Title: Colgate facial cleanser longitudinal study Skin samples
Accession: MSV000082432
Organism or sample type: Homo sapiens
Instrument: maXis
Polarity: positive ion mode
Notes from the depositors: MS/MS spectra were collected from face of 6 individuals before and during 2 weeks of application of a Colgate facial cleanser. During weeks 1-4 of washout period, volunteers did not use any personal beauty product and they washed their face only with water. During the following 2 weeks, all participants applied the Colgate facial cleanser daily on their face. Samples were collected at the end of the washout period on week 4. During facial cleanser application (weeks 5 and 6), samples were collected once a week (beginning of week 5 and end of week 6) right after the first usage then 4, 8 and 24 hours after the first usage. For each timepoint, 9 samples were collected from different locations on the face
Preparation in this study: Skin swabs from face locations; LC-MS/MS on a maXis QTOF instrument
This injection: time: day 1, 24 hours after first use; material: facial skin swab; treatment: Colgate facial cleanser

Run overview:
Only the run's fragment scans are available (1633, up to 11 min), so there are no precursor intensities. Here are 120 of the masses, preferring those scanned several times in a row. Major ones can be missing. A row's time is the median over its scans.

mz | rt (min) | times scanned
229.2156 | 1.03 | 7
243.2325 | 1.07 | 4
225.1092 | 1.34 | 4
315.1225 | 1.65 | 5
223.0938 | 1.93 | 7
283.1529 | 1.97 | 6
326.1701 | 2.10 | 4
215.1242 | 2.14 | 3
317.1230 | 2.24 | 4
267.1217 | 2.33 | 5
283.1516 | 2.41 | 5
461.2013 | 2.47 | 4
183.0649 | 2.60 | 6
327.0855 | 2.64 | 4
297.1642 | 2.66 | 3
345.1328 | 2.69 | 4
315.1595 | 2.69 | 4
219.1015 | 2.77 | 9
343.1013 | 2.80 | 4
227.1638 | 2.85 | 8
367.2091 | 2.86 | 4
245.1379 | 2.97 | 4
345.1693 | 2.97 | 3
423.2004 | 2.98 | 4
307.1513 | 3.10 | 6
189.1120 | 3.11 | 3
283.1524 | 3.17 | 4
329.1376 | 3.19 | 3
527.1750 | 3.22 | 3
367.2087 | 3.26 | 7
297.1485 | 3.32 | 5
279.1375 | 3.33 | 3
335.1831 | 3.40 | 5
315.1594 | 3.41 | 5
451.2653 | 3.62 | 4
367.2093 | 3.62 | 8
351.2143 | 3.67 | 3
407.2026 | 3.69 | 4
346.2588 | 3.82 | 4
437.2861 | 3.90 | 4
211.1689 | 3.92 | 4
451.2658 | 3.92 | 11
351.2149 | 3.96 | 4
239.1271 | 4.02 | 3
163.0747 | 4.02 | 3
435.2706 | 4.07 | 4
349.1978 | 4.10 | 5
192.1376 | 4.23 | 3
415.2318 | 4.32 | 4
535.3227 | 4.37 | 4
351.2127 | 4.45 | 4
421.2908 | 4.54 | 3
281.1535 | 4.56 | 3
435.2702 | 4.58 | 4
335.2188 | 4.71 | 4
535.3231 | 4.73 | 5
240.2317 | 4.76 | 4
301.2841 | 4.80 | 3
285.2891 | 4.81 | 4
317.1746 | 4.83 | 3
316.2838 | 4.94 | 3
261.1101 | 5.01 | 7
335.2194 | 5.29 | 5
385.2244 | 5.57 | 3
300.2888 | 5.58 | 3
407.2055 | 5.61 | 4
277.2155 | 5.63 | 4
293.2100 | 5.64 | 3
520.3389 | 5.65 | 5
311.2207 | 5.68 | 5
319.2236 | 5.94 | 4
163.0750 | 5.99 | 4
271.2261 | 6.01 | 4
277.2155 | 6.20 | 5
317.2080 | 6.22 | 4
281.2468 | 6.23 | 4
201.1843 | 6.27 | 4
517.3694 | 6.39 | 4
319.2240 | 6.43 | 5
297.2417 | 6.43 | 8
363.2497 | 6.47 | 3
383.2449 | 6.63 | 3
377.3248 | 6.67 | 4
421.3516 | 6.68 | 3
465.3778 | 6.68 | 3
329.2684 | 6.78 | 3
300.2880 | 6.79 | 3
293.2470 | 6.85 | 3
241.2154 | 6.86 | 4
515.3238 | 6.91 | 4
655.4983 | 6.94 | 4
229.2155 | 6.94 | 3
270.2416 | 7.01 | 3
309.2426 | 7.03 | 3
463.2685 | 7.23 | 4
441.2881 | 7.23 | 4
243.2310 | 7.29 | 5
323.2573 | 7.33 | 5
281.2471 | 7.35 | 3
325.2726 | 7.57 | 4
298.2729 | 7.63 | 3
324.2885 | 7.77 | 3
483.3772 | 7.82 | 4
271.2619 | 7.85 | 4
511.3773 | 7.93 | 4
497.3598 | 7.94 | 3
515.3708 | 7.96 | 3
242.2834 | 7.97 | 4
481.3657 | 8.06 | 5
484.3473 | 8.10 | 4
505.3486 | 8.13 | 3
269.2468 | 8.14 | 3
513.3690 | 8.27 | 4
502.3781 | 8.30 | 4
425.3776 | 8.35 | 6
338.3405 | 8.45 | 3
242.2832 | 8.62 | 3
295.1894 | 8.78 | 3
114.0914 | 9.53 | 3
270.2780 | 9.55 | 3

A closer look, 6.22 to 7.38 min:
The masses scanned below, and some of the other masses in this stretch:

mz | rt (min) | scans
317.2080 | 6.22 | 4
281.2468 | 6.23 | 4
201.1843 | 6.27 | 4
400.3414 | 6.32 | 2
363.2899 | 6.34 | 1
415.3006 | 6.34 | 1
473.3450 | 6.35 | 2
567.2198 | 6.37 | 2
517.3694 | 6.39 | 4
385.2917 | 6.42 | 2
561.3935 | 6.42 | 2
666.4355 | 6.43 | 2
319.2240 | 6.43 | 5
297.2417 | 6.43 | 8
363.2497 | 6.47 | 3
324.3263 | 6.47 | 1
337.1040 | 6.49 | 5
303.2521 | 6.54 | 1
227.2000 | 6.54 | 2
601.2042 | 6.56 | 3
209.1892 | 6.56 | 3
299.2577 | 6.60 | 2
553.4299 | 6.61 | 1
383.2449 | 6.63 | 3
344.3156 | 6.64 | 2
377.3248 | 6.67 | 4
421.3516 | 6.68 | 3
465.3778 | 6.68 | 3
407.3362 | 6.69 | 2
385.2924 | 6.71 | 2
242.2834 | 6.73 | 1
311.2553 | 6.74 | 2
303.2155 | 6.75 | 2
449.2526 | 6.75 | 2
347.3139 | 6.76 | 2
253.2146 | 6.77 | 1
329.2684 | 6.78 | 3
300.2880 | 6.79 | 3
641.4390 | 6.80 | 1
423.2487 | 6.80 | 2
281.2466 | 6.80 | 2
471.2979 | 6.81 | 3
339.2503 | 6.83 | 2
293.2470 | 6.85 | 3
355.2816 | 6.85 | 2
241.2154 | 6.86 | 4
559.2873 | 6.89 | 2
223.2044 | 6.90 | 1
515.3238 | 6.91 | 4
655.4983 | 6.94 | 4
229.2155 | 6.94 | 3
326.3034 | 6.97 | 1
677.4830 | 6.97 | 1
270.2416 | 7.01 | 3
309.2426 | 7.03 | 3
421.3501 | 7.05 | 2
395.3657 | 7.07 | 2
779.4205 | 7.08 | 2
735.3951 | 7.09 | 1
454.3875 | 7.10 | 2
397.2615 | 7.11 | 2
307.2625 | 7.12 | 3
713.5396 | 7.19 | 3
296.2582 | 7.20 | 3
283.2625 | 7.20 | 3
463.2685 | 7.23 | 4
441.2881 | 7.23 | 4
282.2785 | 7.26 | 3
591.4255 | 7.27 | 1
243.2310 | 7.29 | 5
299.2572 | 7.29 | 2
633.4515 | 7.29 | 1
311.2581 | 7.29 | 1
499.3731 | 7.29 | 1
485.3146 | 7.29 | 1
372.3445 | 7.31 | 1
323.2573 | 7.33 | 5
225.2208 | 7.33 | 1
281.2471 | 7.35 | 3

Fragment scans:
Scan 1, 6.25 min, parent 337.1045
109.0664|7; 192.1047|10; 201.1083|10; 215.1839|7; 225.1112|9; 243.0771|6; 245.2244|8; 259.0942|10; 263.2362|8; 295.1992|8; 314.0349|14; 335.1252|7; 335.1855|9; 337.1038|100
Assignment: The ion is C18H18NaO5+. This ion alone may not settle the call.

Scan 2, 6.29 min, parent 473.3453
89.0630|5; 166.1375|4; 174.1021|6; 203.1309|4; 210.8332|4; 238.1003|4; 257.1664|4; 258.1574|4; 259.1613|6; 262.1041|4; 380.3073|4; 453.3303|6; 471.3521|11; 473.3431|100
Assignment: Ion formula probably C26H49O7+. A better scan would help confirm this.

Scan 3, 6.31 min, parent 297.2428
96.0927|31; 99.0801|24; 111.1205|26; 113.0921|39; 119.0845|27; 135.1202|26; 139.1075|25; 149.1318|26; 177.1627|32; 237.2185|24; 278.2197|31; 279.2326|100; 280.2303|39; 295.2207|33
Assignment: Precursor loses H2O to 279.2326. No formula scored well. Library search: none.

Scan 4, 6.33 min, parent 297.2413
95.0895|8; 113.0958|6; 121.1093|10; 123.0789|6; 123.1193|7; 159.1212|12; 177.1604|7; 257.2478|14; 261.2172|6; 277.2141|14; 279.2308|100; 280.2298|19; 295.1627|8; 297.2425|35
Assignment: Likely formula C18H32O3 ([M+H]+, ion C18H33O3+). Confidence 0.74.
Fragment ions:
297.2425 C18H33O3+ precursor
279.2308 C18H31O2+ (loss of H2O)
123.0789 C8H11O+
113.0958 C7H13O+

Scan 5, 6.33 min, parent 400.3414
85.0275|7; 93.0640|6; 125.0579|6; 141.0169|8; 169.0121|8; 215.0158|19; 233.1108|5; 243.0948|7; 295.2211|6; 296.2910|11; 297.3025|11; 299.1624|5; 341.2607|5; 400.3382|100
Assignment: Ion formula probably C23H46NO4+.

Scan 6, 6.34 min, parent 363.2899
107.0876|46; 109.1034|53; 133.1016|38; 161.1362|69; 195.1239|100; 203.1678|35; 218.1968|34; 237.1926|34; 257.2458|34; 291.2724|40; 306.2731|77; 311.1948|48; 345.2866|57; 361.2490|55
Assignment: Ion formula probably C23H39O3+. A better scan would help confirm this. Much of the strong signal is not assigned to this ion.

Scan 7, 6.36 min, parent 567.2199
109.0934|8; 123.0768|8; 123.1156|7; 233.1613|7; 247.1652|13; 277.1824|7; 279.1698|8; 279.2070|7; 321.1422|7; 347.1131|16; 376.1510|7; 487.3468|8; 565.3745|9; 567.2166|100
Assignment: Ion formula probably C29H36NaO10+. A better scan would help confirm this.

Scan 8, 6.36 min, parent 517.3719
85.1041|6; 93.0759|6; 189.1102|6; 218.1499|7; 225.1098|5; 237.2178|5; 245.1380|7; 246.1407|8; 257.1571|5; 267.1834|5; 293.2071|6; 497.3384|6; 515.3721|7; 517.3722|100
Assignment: Ion formula probably C26H54NaO8+. This ion alone may not settle the call.

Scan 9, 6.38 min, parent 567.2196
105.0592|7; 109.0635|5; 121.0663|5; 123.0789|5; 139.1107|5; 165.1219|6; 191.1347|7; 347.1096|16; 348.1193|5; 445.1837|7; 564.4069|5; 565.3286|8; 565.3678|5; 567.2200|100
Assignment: Ion formula probably C29H36NaO10+. A better scan would help confirm this.

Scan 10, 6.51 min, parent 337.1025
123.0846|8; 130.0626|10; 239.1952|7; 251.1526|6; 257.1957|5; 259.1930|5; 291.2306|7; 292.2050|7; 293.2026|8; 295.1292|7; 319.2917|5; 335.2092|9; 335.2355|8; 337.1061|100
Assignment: The ion is C18H18NaO5+. This ion alone may not settle the call.

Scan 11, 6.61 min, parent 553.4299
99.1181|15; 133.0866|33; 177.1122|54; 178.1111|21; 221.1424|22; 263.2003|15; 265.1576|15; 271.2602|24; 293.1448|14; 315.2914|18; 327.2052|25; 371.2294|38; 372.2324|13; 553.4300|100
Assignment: Ion formula probably C29H61O9+.

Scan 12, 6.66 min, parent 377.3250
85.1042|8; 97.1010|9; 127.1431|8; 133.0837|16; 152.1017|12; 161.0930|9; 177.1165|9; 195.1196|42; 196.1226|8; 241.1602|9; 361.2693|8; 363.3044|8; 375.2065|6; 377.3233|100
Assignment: Likely formula C21H44O5 ([M+H]+, ion C21H45O5+).

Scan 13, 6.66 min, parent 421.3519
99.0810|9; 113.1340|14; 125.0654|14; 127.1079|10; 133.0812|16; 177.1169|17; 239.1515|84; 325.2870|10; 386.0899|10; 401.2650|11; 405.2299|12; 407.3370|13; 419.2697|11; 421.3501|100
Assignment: The ion is C23H49O6+. A better scan would help confirm this. Much of the strong signal is not assigned to this ion.

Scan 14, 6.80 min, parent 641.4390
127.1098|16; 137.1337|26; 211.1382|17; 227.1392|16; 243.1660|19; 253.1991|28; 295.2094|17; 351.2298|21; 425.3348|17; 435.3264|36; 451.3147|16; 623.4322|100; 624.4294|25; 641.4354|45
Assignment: Precursor loses H2O to 623.4322. No formula scored well. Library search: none.

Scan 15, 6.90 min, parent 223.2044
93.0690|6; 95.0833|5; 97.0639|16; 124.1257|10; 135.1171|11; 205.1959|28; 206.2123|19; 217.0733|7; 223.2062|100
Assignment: Likely formula C15H26O ([M+H]+, ion C15H27O+). Confidence 0.78.
Fragment ions:
223.2062 C15H27O+ precursor
205.1959 C15H25+ (loss of H2O)
135.1171 C10H15+ (loss of C5H12O)
97.0639 C6H9O+
93.0690 C7H9+
Ranked candidates for C15H26O [M+H]+:
Guaiol(-), CC1CCC(C(C)(C)O)CC2=C1CCC2C 34%
other 66%

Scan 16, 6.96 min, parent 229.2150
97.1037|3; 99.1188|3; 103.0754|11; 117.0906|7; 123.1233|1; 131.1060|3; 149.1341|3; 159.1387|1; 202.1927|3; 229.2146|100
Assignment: Likely formula C14H28O2 ([M+H]+, ion C14H29O2+). Confidence 0.93.
Fragment ions:
229.2146 C14H29O2+ precursor
159.1387 C9H19O2+ (loss of C5H10)
131.1060 C7H15O2+ (loss of C7H14)
117.0906 C6H13O2+
103.0754 C5H11O2+
Ranked candidates for C14H28O2 [M+H]+:
Methyl tridecanoate, CCCCCCCCCCCCC(=O)OC 45%
Ethyl dodecanoate, CCCCCCCCCCCC(=O)OCC 14%
Dodecyl acetate, CCCCCCCCCCCCOC(C)=O 9%
other 32%

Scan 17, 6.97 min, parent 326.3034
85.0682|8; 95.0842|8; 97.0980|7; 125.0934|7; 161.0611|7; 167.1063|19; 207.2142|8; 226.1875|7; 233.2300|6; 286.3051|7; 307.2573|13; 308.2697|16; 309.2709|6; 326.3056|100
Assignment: Ion formula probably C20H40NO2+.

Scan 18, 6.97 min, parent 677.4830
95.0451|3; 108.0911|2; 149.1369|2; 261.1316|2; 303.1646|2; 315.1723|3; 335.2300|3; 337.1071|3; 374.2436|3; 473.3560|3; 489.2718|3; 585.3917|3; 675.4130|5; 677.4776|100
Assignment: Ion formula probably C34H70NaO11+. This ion alone may not settle the call.

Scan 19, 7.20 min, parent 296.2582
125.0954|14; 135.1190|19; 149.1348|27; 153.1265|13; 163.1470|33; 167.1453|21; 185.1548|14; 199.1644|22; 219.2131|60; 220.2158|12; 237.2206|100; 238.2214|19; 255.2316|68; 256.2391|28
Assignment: The ion is C18H34NO2+. This ion alone may not settle the call. Confidence 0.92.
Fragment ions:
255.2316 C16H31O2+ (loss of C2H3N)
237.2206 C16H29O+ (loss of C2H5NO)
185.1548 C11H21O2+
163.1470 C12H19+
153.1265 C10H17O+
125.0954 C8H13O+

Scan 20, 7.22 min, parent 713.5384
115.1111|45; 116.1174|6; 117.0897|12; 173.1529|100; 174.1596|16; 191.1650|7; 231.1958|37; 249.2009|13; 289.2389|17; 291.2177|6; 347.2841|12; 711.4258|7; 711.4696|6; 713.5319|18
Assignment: Likely formula C37H76O12 ([M+H]+, ion C37H77O12+). Confidence 0.82. Likely class: Organooxygen compounds.
Fragment ions:
713.5319 C37H77O12+ precursor
291.2177 C15H31O5+
289.2389 C16H33O4+
231.1958 C13H27O3+
191.1650 C10H23O3+
173.1529 C10H21O2+
117.0897 C6H13O2+
115.1111 C7H15O+
Ranked candidates for C37H76O12 [M+H]+:
CCCCOCC(C)OCC(C)OCC(C)OCC(C)OCC(C)OCC(C)OCC(C)OCC(C)OCC(C)OCC(C)OCC(C)O 22%
CCCCOC(C)COC(C)COC(C)COC(C)COC(C)COC(C)COC(C)COC(C)COC(C)COC(C)COC(C)CO 15%
CCCCOCCCOCCCOCCCOCCCOCCCOCCCOCCCOCCCOCCCOCCCOCCCO 3%
other 60%

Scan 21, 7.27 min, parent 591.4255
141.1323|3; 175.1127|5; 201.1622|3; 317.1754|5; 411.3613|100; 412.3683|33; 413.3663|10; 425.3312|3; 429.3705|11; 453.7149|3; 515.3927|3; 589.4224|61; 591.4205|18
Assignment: Likely formula C35H58O7 ([M+H]+, ion C35H59O7+). Confidence 0.90.
Fragment ions:
591.4205 C35H59O7+ precursor
429.3705 C29H49O2+
411.3613 C29H47O+
317.1754 C19H25O4+
175.1127 C12H15O+
Ranked candidates for C35H58O7 [M+H]+:
CCC(CCC(C)C1CCC2C3C(=O)C=C4CC(OC5OC(CO)C(O)C(O)C5O)CCC4(C)C3CCC12C)C(C)C 47%
other 53%

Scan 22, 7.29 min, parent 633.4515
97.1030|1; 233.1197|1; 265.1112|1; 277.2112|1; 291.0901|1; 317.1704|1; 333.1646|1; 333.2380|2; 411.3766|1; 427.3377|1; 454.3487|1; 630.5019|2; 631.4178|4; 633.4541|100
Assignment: Ion formula probably C32H66NaO10+. This ion alone may not settle the call.

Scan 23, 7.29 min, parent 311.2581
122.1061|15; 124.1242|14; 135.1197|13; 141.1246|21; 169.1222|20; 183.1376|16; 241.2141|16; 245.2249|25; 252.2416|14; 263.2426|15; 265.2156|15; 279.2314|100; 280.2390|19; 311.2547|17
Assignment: Ion formula probably C19H35O3+.

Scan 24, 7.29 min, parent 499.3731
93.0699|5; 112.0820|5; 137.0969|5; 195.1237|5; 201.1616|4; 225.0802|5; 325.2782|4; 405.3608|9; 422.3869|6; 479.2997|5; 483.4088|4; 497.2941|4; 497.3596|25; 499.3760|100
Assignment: Small ions: 137.0969 C9H13O+, 93.0699 C7H9+. Ranked ion formulas (unconfirmed): C27H51N2O6+ 0.10. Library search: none.

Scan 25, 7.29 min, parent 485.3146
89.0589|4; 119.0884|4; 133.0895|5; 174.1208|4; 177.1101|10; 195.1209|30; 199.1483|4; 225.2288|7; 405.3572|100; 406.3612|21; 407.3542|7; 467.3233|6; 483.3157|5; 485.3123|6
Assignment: Ion formula probably C23H49O8S+. This ion alone may not settle the call. Confidence 0.68.
Fragment ions:
485.3123 C23H49O8S+ precursor
405.3572 C23H49O5+ (loss of SO3)
199.1483 C15H19+
119.0884 C6H15S+
89.0589 C4H9O2+

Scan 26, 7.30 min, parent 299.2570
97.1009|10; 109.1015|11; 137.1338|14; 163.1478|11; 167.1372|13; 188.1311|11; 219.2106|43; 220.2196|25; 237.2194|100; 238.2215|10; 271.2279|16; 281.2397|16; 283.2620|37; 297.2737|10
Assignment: The ion is C18H35O3+. Confidence 0.97.
Fragment ions:
271.2279 C16H31O3+ (loss of C2H4)
237.2194 C16H29O+ (loss of C2H6O2)
219.2106 C16H27+
163.1478 C12H19+
109.1015 C8H13+
97.1009 C7H13+
Ranked candidates for C18H34O3 [M+H]+:
18,18-dimethyl-1,4-dioxacyclooctadecan-5-one, CC1(C)CCCCCCCCCCCCC(=O)OCCO1 7%
FA 18:1+1O, CCCCCCCCC1OC1CCCCCCCC(=O)O 4%
other 89%

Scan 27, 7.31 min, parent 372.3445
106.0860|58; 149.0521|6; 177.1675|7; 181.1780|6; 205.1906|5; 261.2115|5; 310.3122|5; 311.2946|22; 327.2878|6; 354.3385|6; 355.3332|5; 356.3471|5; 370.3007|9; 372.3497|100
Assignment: Ion formula probably C22H46NO3+. Confidence 0.82.
Fragment ions:
372.3497 C22H46NO3+ precursor
354.3385 C22H44NO2+ (loss of H2O)
327.2878 C20H39O3+ (loss of C2H7N)
311.2946 C20H39O2+ (loss of C2H7NO)
310.3122 C20H40NO+ (loss of C2H6O2)
106.0860 C4H12NO2+
Ranked candidates for C22H45NO3 [M+H]+:
N,N-bis(2-hydroxyethyl)octadecanamide, CCCCCCCCCCCCCCCCCC(=O)N(CCO)CCO 35%
2-(2-hydroxyethylamino)ethyl octadecanoate, CCCCCCCCCCCCCCCCCC(=O)OCCNCCO 4%
other 61%

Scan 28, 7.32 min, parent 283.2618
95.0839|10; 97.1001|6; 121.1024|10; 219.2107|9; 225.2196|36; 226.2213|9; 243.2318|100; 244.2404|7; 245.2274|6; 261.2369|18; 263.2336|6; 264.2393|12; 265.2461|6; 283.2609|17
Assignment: Likely formula C18H34O2 ([M+H]+, ion C18H35O2+). Confidence 0.74.
Fragment ions:
283.2609 C18H35O2+ precursor
243.2318 C15H31O2+ (loss of C3H4)
225.2196 C15H29O+ (loss of C3H6O)
219.2107 C16H27+
97.1001 C7H13+
Ranked candidates for C18H34O2 [M+H]+:
cyclopropyl 2-pentyldecanoate, CCCCCCCCC(CCCCC)C(=O)OC1CC1 8%
11E-Hexadecenyl acetate, CCCCC=CCCCCCCCCCCOC(C)=O 4%
other 88%

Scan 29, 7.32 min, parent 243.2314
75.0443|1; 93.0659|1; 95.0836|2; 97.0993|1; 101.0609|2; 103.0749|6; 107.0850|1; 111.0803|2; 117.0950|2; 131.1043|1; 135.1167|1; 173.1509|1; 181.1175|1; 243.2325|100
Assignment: Likely formula C15H30O2 ([M+H]+, ion C15H31O2+).

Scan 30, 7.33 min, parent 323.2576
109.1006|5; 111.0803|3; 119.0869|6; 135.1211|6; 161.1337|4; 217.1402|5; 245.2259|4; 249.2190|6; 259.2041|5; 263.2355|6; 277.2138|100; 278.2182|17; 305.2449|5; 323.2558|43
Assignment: Likely formula C20H34O3 ([M+H]+, ion C20H35O3+). Confidence 0.84.
Fragment ions:
323.2558 C20H35O3+ precursor
305.2449 C20H33O2+ (loss of H2O)
277.2138 C18H29O2+ (loss of C2H6O)
263.2355 C18H31O+ (loss of C2H4O2)
259.2041 C18H27O+
249.2190 C17H29O+ (loss of C3H6O2)
245.2259 C18H29+ (loss of C2H6O3)
109.1006 C8H13+

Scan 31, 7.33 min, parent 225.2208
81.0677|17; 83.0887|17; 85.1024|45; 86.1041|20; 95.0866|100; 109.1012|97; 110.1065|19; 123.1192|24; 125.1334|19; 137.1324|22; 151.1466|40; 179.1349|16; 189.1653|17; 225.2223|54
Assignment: The ion is C15H29O+. Confidence 1.00.
Fragment ions:
225.2223 C15H29O+ precursor
151.1466 C11H19+ (loss of C4H10O)
137.1324 C10H17+ (loss of C5H12O)
125.1334 C9H17+
109.1012 C8H13+
95.0866 C7H11+
85.1024 C6H13+

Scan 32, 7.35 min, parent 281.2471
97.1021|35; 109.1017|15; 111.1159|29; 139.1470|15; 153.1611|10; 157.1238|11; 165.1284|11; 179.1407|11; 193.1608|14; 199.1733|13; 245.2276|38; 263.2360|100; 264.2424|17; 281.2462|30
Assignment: The ion is C18H33O2+. Confidence 1.00. Likely class: Fatty Acyls.
Fragment ions:
281.2462 C18H33O2+ precursor
263.2360 C18H31O+ (loss of H2O)
245.2276 C18H29+ (loss of 2 H2O)
165.1284 C11H17O+
139.1470 C10H19+
111.1159 C8H15+
109.1017 C8H13+
97.1021 C7H13+

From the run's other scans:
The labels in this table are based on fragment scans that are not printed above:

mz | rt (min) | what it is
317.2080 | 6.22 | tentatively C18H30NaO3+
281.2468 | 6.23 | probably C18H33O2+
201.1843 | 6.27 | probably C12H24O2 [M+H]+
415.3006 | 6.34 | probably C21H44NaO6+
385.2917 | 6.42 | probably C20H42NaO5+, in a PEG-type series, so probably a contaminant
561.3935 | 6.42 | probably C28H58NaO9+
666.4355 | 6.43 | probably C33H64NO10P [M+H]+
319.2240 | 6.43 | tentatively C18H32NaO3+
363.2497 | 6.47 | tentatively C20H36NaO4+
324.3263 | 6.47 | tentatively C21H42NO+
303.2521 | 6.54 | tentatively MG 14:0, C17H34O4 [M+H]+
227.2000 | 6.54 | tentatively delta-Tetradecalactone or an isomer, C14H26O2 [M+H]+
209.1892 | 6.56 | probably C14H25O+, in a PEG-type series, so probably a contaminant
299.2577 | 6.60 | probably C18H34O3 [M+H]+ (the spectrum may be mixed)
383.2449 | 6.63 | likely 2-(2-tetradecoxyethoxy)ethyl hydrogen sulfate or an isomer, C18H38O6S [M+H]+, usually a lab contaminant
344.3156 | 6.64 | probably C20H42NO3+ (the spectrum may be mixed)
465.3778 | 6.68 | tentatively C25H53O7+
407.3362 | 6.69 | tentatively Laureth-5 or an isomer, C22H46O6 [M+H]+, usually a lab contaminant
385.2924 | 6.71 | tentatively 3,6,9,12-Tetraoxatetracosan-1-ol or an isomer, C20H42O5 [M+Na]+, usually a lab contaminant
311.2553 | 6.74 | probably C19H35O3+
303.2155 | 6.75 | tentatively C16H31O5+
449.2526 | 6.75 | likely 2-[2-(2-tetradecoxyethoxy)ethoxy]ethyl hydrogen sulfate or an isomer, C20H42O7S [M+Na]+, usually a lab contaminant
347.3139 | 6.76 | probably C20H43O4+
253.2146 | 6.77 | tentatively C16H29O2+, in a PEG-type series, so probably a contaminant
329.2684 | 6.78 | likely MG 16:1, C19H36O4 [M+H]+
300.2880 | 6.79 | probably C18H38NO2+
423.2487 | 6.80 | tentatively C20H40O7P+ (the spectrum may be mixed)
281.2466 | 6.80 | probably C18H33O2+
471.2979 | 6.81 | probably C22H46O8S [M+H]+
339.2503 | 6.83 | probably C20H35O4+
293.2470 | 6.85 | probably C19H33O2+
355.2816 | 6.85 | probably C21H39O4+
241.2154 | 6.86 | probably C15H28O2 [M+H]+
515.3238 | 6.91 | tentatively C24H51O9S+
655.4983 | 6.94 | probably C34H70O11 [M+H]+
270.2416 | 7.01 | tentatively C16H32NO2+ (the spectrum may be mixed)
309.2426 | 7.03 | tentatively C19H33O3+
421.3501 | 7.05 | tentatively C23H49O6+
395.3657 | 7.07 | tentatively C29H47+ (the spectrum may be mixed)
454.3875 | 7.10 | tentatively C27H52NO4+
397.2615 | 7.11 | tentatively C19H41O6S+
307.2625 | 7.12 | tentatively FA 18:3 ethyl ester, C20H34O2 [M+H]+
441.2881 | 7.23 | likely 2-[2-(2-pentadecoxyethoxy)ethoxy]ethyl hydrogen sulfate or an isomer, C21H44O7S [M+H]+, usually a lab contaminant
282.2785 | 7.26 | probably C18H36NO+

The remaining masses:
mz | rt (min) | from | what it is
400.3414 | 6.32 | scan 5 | tentatively C23H46NO4+
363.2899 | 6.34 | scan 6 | tentatively C23H39O3+ (the spectrum may be mixed)
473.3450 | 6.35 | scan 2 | tentatively C26H49O7+
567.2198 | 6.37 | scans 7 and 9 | tentatively C29H36NaO10+
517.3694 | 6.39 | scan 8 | tentatively C26H54NaO8+
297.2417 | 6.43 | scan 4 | probably C18H32O3 [M+H]+, in a PEG-type series, so probably a contaminant
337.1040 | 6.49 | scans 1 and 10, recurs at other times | probably C18H18NaO5+ (perhaps background, or a peak's tail)
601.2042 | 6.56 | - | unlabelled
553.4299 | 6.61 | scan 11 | tentatively C29H61O9+
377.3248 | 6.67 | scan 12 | probably C21H44O5 [M+H]+
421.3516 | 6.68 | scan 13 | probably C23H49O6+ (the spectrum may be mixed)
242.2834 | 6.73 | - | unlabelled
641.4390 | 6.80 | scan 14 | unlabelled
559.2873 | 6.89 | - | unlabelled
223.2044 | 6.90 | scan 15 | probably C15H26O [M+H]+
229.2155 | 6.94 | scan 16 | probably C14H28O2 [M+H]+
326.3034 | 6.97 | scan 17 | tentatively C20H40NO2+
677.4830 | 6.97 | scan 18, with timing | probably [M+Na]+ of the molecule that gives 655.4983 (C34H70O11)
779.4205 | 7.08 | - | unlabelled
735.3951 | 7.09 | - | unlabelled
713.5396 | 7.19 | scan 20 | probably C37H76O12 [M+H]+
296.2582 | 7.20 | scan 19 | probably C18H34NO2+
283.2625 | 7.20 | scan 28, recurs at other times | probably C18H34O2 [M+H]+ (perhaps background, or a peak's tail)
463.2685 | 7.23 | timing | probably [M+Na]+ of the molecule that gives 441.2881 (C21H44O7S), usually a lab contaminant
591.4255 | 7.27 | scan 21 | probably C35H58O7 [M+H]+
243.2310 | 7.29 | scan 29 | probably C15H30O2 [M+H]+
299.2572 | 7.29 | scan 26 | C18H35O3+
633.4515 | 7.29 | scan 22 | tentatively C32H66NaO10+
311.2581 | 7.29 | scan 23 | tentatively C19H35O3+
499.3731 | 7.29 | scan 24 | unlabelled
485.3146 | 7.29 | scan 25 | tentatively C23H49O8S+
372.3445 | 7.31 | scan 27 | tentatively C22H46NO3+
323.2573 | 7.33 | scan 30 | probably C20H34O3 [M+H]+
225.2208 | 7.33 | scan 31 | C15H29O+
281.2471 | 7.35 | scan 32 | C18H33O2+

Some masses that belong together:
- At 6.94 min, 2 masses probably come from one molecule, C34H70O11: 655.4983 [M+H]+ and 677.4830 [M+Na]+.
- At 7.23 min, 2 masses probably come from one molecule, likely 2-[2-(2-pentadecoxyethoxy)ethoxy]ethyl hydrogen sulfate or an isomer (C21H44O7S), usually a lab contaminant: 441.2881 [M+H]+ and 463.2685 [M+Na]+.